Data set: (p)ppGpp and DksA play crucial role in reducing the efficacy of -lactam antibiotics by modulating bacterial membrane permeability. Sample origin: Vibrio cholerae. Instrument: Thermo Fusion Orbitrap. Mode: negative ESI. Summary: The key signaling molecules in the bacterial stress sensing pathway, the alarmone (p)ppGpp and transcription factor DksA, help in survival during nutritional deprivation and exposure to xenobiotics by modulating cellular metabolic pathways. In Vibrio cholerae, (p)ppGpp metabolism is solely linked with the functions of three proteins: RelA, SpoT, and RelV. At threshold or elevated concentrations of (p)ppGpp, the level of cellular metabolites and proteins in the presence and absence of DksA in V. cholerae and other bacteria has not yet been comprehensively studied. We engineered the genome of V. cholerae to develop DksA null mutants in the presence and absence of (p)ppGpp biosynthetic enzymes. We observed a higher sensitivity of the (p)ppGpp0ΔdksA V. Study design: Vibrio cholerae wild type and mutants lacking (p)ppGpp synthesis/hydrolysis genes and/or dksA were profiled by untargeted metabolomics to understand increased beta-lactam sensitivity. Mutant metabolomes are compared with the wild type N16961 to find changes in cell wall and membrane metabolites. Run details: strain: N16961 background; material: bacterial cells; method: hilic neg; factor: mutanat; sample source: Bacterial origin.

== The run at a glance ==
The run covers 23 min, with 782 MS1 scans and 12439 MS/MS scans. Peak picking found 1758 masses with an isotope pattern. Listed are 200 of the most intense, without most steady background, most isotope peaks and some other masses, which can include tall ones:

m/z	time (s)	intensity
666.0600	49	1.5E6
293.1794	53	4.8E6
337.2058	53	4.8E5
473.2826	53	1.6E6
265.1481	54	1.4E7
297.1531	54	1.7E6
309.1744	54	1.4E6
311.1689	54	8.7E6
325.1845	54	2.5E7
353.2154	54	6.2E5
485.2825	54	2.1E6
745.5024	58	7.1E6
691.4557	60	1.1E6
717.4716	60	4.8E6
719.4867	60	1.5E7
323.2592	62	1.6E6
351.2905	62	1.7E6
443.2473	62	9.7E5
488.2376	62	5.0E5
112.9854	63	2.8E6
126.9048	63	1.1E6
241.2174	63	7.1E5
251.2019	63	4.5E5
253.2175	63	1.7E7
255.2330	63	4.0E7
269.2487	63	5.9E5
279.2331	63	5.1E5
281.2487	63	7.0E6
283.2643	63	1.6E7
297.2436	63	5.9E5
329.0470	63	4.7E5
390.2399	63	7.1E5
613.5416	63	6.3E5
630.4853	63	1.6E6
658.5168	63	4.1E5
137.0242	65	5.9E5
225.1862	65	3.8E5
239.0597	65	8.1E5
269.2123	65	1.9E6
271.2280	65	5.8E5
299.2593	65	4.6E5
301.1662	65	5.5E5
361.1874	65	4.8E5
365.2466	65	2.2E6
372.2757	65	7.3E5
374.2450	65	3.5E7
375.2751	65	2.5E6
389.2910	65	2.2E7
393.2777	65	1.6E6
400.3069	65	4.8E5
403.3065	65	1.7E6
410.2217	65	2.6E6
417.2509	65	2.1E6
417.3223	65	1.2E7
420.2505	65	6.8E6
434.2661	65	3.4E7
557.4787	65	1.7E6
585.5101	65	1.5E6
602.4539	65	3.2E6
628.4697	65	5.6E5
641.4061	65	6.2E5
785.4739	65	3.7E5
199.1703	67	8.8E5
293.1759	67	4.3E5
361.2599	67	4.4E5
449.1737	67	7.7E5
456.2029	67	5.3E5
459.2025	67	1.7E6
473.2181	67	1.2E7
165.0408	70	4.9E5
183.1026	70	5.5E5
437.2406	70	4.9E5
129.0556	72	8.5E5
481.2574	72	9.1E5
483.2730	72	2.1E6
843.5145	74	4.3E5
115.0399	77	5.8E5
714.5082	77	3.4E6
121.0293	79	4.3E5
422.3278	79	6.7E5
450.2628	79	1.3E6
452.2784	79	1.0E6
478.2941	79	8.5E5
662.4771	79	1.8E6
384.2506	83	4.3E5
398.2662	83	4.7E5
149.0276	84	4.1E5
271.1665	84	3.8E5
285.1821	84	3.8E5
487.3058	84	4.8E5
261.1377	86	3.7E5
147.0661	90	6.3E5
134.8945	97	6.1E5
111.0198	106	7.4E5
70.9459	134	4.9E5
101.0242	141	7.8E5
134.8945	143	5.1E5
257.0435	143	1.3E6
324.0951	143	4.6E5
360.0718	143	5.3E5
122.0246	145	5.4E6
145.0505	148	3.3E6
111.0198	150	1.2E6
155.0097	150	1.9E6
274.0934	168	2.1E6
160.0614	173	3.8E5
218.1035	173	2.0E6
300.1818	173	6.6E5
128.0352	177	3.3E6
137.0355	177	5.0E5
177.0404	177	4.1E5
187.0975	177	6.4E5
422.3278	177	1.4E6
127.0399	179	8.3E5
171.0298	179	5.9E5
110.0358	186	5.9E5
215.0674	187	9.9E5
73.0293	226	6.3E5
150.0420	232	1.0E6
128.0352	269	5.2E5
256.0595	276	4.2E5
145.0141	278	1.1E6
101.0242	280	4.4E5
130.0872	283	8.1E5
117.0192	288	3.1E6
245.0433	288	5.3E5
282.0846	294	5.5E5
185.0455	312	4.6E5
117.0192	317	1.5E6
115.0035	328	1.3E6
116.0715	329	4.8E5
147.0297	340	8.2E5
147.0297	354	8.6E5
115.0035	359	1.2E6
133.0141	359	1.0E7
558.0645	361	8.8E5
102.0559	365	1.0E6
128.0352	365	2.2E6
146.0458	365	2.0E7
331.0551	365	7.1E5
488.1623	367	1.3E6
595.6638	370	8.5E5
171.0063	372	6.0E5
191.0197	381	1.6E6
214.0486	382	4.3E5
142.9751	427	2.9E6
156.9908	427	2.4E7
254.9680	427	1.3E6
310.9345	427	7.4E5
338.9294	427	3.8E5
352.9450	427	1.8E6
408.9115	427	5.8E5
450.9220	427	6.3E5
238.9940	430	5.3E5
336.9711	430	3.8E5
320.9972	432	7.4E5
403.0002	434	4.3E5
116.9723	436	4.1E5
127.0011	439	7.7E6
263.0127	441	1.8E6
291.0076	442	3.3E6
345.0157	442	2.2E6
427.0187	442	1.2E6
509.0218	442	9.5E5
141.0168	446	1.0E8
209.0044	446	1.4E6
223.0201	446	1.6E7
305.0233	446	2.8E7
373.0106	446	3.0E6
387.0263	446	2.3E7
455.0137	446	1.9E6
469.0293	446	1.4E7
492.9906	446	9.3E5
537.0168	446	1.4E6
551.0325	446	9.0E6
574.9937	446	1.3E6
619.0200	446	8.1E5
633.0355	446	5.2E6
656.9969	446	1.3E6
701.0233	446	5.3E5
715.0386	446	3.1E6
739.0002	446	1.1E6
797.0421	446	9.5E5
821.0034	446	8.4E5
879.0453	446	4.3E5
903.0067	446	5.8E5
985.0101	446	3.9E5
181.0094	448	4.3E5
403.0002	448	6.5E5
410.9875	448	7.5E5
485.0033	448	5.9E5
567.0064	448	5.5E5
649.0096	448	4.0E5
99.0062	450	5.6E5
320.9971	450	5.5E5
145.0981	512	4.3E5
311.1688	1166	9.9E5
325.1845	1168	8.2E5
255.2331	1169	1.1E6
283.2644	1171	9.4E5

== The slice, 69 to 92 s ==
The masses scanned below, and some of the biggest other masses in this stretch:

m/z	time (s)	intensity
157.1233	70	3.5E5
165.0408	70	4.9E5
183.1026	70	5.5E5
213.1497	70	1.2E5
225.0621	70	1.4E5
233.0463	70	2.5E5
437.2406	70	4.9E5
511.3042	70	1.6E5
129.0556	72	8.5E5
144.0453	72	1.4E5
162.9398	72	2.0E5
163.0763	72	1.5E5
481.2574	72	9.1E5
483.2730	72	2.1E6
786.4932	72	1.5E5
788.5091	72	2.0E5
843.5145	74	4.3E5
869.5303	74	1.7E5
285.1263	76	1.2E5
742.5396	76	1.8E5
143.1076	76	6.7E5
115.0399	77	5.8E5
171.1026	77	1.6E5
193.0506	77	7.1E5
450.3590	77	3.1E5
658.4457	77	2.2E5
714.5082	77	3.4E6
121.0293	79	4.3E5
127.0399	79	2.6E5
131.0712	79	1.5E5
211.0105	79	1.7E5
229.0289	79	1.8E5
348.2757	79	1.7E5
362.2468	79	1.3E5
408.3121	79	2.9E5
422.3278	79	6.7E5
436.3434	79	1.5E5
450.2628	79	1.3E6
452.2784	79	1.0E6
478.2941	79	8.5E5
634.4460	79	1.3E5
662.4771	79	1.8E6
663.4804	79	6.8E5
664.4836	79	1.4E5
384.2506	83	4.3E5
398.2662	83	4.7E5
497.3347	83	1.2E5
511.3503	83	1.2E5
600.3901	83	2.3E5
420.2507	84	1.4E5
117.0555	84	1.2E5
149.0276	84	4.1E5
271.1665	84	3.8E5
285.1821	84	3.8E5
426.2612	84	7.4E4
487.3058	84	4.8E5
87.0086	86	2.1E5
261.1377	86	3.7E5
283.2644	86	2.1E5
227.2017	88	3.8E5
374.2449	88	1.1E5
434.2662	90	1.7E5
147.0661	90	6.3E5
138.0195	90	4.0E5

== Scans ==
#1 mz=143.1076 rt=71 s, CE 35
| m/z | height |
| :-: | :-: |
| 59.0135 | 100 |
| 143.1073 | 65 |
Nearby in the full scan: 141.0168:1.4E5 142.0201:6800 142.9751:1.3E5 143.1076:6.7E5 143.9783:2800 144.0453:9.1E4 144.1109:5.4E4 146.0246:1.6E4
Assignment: Likely formula C8H16O2 ([M-H]-, ion C8H15O2-).
Ranked candidates for C8H16O2 [M-H]-:
- Hexyl acetate, CCCCCCOC(C)=O, p=0.25
- other, p=0.75
Annotated peaks:
- 59.0135 C2H3O2- loss of C6H12
- 143.1073 C8H15O2- (precursor)

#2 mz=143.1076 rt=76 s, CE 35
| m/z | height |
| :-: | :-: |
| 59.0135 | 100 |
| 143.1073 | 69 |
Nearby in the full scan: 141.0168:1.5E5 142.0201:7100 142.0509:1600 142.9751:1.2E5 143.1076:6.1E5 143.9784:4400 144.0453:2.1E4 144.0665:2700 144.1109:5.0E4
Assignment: Likely formula C8H16O2 ([M-H]-, ion C8H15O2-).
Ranked candidates for C8H16O2 [M-H]-:
- Hexyl acetate, CCCCCCOC(C)=O, p=0.25
- other, p=0.75
Annotated peaks:
- 59.0135 C2H3O2- loss of C6H12
- 143.1073 C8H15O2- (precursor)

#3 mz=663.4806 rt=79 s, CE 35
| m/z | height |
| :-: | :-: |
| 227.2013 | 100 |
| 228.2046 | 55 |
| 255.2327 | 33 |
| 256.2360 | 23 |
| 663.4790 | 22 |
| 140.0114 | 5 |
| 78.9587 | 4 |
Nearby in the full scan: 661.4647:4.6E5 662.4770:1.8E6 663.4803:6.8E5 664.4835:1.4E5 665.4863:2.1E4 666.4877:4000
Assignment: [M-H]- of PE 30:0, C35H70NO8P. The selected precursor is its M+1 isotope peak.

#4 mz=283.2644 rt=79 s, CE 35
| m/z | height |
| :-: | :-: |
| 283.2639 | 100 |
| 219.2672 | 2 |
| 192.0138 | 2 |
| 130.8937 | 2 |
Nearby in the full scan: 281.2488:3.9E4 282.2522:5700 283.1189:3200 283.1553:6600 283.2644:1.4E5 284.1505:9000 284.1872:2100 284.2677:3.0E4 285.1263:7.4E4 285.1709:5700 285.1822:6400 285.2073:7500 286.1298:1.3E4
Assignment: Best ion formula, uncertain: C18H35O2-.

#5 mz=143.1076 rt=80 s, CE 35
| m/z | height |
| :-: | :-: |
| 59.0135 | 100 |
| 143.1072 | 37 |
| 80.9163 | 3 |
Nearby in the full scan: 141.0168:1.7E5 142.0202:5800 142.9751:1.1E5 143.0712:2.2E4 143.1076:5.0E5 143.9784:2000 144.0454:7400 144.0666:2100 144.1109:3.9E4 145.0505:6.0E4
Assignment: Likely formula C8H16O2 ([M-H]-, ion C8H15O2-).
Ranked candidates for C8H16O2 [M-H]-:
- Hexyl acetate, CCCCCCOC(C)=O, p=0.25
- other, p=0.75
Annotated peaks:
- 59.0135 C2H3O2- loss of C6H12
- 143.1072 C8H15O2- (precursor)

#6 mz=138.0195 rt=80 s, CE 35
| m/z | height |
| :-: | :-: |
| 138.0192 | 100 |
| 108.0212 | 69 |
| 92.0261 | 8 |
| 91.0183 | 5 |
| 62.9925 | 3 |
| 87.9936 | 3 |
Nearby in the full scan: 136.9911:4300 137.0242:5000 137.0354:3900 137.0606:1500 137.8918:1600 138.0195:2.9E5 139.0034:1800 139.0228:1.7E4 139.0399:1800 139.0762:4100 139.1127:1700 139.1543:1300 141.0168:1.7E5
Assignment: Likely formula C6H5NO3 ([M-H]-, ion C6H4NO3-).

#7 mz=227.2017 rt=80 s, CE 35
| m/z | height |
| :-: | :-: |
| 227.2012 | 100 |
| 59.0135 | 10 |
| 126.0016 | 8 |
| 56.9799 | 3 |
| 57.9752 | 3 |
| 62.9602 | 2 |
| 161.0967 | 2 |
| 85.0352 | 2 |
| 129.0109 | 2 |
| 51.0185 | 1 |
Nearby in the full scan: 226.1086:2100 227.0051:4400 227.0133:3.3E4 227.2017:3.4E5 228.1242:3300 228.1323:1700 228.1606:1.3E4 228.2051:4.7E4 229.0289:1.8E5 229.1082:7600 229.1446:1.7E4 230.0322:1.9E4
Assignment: Ion formula C14H27O2-; adduct and structure open. May be an in-source fragment.

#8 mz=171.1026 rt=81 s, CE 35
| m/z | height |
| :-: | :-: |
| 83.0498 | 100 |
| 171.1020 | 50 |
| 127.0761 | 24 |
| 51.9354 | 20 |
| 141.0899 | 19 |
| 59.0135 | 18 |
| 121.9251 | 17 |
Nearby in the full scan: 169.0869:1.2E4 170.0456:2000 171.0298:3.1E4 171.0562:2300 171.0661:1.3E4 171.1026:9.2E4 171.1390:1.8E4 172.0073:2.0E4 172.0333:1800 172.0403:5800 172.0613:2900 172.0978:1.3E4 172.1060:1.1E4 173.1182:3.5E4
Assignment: Likely formula C9H16O3 ([M-H]-, ion C9H15O3-).
Annotated peaks:
- 59.0135 C2H3O2-
- 83.0498 C5H7O- loss of C4H8O2
- 127.0761 C7H11O2- loss of C2H4O
- 171.1020 C9H15O3- (precursor)

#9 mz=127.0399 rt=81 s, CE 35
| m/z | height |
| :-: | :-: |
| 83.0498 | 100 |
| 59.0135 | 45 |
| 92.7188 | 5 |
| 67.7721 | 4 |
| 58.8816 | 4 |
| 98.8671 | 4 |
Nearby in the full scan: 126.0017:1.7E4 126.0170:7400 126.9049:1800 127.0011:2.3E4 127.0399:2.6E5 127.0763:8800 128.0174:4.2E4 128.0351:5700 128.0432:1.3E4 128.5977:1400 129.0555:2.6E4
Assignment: Ion formula C6H7O3-; adduct and structure open.
Annotated peaks:
- 59.0135 C2H3O2- loss of C4H4O
- 83.0498 C5H7O- loss of CO2

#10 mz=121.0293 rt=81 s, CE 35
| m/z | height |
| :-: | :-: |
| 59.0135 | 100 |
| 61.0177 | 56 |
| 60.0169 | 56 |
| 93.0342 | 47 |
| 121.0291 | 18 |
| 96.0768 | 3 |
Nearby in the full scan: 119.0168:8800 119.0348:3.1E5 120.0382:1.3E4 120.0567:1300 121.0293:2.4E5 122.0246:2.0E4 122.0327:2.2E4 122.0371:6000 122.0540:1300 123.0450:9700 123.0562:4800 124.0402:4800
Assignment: Likely formula C7H6O2 ([M-H]-, ion C7H5O2-).

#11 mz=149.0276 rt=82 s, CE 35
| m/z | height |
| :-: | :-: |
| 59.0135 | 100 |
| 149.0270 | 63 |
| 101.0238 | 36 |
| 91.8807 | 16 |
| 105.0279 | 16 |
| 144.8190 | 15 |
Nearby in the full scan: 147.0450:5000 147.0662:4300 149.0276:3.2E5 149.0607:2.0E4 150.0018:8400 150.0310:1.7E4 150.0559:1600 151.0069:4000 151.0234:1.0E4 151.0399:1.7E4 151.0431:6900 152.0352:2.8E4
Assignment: Likely formula C5H10O3S ([M-H]-, ion C5H9O3S-).
Annotated peaks:
- 59.0135 C2H3O2- loss of C3H6OS
- 101.0238 C4H5O3- loss of CH4S
- 149.0270 C5H9O3S- (precursor)

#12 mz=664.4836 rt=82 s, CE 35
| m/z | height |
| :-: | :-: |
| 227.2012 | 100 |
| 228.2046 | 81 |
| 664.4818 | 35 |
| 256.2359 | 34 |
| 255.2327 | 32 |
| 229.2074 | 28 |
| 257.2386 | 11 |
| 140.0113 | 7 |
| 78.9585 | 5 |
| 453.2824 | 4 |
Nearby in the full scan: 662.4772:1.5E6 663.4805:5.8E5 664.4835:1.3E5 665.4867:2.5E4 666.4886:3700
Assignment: Best ion formula, uncertain: C35H69NO8P-. The selected precursor is its M+2 isotope peak.

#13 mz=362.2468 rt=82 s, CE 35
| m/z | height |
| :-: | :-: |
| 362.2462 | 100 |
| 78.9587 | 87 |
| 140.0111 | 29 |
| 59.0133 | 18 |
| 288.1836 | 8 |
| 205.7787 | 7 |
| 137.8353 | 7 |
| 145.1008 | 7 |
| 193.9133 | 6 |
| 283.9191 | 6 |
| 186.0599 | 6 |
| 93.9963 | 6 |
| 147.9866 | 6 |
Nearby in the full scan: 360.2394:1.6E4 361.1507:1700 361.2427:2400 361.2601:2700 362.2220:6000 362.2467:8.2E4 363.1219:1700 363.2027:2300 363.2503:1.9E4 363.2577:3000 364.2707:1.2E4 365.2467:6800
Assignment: Ion formula C18H37NO4P-; adduct and structure open. This scan alone may not settle the call.
Annotated peaks:
- 78.9587 O3P-
- 140.0111 C2H7NO4P-
- 362.2462 C18H37NO4P- (precursor)

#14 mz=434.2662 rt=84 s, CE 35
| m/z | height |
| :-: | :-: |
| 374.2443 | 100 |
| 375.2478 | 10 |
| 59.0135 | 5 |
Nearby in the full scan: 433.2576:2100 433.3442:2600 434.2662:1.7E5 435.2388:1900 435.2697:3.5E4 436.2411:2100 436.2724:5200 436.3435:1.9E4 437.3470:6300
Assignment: Likely formula C21H33N3O3 ([M+CH3COO]-, ion C23H36N3O5-). Class: Benzene and substituted derivatives.
Ranked candidates for C21H33N3O3 [M+CH3COO]-:
- CC(C)(C)C(=O)Nc1cc(NC(=O)C(C)(C)C)cc(NC(=O)C(C)(C)C)c1, p=0.31
- N-[3,5-bis(3-methylbutanoylamino)phenyl]-3-methylbutanamide, CC(C)CC(=O)Nc1cc(NC(=O)CC(C)C)cc(NC(=O)CC(C)C)c1, p=0.04
- other, p=0.65
Annotated peaks:
- 59.0135 C2H3O2-
- 374.2443 C21H32N3O3- loss of C2H4O2

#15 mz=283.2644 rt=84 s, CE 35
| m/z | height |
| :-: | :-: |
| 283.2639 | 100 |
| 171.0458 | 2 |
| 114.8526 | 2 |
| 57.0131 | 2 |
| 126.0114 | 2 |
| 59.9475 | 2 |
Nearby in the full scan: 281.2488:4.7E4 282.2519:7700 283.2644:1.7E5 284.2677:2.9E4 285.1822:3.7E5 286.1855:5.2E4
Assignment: Best ion formula, uncertain: C18H35O2-.

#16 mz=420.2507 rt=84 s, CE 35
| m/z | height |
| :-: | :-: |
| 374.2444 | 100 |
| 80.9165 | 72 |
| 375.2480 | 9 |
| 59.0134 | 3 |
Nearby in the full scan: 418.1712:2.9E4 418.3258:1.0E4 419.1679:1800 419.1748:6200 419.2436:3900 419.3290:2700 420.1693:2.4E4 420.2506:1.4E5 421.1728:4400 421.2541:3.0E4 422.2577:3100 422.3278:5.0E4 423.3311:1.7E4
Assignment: Best ion formula, uncertain: C22H34N3O5-. Class: Benzene and substituted derivatives. This scan alone may not settle the call.
Annotated peaks:
- 374.2444 C21H32N3O3- loss of CH2O2

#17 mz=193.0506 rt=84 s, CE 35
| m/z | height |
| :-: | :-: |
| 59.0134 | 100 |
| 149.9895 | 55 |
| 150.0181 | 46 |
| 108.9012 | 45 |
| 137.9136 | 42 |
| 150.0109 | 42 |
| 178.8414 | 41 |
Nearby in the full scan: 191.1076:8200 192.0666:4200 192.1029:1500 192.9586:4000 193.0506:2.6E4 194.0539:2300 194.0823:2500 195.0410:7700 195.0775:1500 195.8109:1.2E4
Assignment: Best ion formula, uncertain: C10H9O4-. Some main peaks are unassigned, so the spectrum may be mixed.

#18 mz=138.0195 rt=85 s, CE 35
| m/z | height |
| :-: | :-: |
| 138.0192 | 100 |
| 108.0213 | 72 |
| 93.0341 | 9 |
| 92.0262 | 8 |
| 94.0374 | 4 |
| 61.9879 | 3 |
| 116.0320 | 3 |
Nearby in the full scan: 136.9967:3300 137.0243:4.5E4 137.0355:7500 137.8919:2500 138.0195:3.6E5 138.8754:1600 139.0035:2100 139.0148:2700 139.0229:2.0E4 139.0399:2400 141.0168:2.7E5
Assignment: Likely formula C6H5NO3 ([M-H]-, ion C6H4NO3-).

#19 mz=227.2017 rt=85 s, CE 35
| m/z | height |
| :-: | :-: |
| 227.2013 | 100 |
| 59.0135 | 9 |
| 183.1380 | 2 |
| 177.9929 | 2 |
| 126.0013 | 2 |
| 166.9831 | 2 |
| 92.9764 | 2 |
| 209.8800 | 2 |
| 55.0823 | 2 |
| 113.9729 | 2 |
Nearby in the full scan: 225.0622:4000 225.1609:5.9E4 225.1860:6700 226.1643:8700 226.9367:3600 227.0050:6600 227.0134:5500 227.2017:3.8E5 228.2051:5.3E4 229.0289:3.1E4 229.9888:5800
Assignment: Ion formula C14H27O2-; adduct and structure open. May be an in-source fragment.

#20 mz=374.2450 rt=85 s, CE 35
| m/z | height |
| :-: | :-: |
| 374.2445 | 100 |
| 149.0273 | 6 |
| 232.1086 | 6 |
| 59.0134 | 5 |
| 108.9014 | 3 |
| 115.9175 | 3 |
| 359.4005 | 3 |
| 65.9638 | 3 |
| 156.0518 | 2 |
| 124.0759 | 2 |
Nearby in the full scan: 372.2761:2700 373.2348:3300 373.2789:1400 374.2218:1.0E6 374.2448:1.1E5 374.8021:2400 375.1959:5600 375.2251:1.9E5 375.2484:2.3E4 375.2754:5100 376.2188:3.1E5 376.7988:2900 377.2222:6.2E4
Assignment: Tentatively CC(C)(C)C(=O)Nc1cc(NC(=O)C(C)(C)C)cc(NC(=O)C(C)(C)C)c1 (C21H33N3O3, [M-H]-). Class: Benzene and substituted derivatives. This scan alone may not settle the call. The spectrum may be mixed.
Ranked candidates for C21H33N3O3 [M-H]-:
- CC(C)(C)C(=O)Nc1cc(NC(=O)C(C)(C)C)cc(NC(=O)C(C)(C)C)c1, p=0.59
- CC(C)(C)C(=O)Nc1ccc(NC(=O)C(C)(C)C)c(NC(=O)C(C)(C)C)c1, p=0.03
- other, p=0.38
Annotated peaks:
- 59.0134 C2H3O2-
- 124.0759 C7H10NO-
- 232.1086 C12H14N3O2-
- 374.2445 C21H32N3O3- (precursor)

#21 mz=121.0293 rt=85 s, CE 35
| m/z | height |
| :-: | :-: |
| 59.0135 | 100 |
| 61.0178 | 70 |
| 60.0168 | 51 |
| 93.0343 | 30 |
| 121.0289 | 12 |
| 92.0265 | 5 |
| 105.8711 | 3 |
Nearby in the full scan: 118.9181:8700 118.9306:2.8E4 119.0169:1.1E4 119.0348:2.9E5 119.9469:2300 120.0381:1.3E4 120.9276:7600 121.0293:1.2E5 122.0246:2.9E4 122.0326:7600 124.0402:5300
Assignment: Likely formula C7H6O2 ([M-H]-, ion C7H5O2-).

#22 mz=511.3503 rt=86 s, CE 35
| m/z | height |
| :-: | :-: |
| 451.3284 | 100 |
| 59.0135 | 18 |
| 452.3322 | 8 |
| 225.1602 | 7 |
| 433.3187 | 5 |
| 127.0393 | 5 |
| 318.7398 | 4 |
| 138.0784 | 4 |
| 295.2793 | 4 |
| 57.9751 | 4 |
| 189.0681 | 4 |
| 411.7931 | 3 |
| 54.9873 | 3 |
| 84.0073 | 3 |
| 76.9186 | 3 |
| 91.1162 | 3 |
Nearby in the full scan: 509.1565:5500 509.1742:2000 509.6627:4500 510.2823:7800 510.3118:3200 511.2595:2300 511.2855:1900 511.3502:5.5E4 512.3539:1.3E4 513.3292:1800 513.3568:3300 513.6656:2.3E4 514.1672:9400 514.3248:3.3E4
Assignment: Tentatively O=C1CCCCC(=O)NCCCCCCNC(=O)CCCCC(=O)NCCCCCCN1 (C24H44N4O4, [M+CH3COO]-).
Ranked candidates for C24H44N4O4 [M+CH3COO]-:
- O=C1CCCCC(=O)NCCCCCCNC(=O)CCCCC(=O)NCCCCCCN1, p=0.64
- other, p=0.36
Annotated peaks:
- 59.0135 C2H3O2-
- 127.0393 C6H7O3-
- 225.1602 C12H21N2O2-
- 451.3284 C24H43N4O4- loss of C2H4O2

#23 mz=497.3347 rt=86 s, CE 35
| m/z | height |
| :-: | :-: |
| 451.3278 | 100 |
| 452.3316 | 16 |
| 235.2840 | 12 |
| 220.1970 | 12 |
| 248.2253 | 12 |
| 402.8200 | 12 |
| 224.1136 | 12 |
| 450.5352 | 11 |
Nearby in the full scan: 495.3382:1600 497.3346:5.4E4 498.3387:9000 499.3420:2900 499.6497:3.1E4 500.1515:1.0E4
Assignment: Comes out with scan 22, and together they fit one molecule, C24H44N4O4, as [M+CH3COO]- there and [M+HCOO]- here. So this ion is probably C25H45N4O6-.
Annotated peaks:
- 224.1136 C8H18NO6-
- 248.2253 C16H28N2-•
- 451.3278 C24H43N4O4- loss of CH2O2

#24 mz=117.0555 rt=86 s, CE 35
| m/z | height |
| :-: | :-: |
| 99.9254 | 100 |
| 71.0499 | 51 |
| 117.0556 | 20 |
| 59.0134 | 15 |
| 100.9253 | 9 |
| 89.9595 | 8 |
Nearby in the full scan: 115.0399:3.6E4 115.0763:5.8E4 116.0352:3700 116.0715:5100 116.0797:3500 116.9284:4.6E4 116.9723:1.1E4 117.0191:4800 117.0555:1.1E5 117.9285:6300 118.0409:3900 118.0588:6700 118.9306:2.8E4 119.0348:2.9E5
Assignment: Ion formula C5H9O3-; adduct and structure open.

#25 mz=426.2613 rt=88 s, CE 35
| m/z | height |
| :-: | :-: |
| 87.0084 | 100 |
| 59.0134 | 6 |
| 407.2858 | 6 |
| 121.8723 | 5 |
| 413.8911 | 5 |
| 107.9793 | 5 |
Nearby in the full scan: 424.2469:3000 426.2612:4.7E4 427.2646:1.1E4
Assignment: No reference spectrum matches. No confident formula.

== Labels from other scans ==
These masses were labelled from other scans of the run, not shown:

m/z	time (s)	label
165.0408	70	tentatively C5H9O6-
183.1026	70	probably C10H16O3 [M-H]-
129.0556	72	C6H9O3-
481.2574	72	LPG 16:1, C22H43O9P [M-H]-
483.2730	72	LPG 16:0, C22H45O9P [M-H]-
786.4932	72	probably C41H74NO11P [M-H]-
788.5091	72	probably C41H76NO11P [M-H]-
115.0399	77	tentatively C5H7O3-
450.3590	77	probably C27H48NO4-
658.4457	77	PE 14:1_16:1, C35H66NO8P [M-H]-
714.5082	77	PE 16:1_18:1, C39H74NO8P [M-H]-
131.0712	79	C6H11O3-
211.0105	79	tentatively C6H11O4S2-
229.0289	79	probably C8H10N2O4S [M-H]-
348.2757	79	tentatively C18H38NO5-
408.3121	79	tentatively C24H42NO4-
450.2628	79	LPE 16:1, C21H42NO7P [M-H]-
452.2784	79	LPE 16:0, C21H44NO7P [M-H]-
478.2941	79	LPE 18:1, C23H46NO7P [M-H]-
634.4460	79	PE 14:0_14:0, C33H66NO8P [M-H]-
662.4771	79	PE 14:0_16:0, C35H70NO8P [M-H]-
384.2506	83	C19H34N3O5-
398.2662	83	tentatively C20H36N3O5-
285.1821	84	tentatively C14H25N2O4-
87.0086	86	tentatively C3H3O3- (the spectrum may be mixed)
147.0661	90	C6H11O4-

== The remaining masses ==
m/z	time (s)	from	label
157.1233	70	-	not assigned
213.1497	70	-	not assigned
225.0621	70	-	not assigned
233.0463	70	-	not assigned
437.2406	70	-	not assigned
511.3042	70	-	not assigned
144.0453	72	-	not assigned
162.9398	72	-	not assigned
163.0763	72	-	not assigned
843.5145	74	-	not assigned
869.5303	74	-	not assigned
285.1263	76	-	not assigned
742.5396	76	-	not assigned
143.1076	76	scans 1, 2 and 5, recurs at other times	probably C8H16O2 [M-H]- (perhaps background, or a peak's tail)
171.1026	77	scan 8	probably C9H16O3 [M-H]-
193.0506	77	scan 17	tentatively C10H9O4- (the spectrum may be mixed)
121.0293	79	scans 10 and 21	probably C7H6O2 [M-H]-
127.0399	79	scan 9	C6H7O3-
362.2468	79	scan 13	probably C18H37NO4P-
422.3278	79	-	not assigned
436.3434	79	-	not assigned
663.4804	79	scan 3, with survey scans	probably an isotope peak of 662.4771
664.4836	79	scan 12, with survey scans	probably an isotope peak of 662.4771
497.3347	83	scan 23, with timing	probably [M+HCOO]- of the molecule that gives 511.3503 (tentatively O=C1CCCCC(=O)NCCCCCCNC(=O)CCCCC(=O)NCCCCCCN1), usually a lab contaminant
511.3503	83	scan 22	tentatively O=C1CCCCC(=O)NCCCCCCNC(=O)CCCCC(=O)NCCCCCCN1, C24H44N4O4 [M+CH3COO]-, usually a lab contaminant
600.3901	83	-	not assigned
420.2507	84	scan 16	tentatively C22H34N3O5-
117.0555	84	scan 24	probably C5H9O3-
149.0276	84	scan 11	probably C5H10O3S [M-H]-
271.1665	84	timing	probably [M+HCOO]- of the molecule that gives 285.1821 (tentatively C12H22N2O2)
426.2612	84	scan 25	not assigned
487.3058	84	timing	probably [M+Cl]- of the molecule that gives 511.3503 (tentatively O=C1CCCCC(=O)NCCCCCCNC(=O)CCCCC(=O)NCCCCCCN1), usually a lab contaminant
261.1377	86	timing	probably [M+Cl]- of the molecule that gives 285.1821 (tentatively C12H22N2O2)
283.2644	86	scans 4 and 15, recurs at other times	tentatively C18H35O2- (perhaps background, or a peak's tail)
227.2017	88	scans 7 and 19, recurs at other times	probably C14H27O2- (perhaps background, or a peak's tail)
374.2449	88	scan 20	tentatively CC(C)(C)C(=O)Nc1cc(NC(=O)C(C)(C)C)cc(NC(=O)C(C)(C)C)c1, C21H33N3O3 [M-H]- (the spectrum may be mixed), usually a lab contaminant
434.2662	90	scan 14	probably C21H33N3O3 [M+CH3COO]-
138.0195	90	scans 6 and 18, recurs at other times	probably C6H5NO3 [M-H]- (perhaps background, or a peak's tail)

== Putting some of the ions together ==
- At 83 s, 3 masses probably come from one molecule, tentatively O=C1CCCCC(=O)NCCCCCCNC(=O)CCCCC(=O)NCCCCCCN1 (C24H44N4O4), usually a lab contaminant: 511.3503 [M+CH3COO]-, 497.3347 [M+HCOO]- and 487.3058 [M+Cl]-.
- At 84 s, 3 masses probably come from one molecule, C12H22N2O2: 285.1821 [M+CH3COO]-, 271.1665 [M+HCOO]- and 261.1377 [M+Cl]-.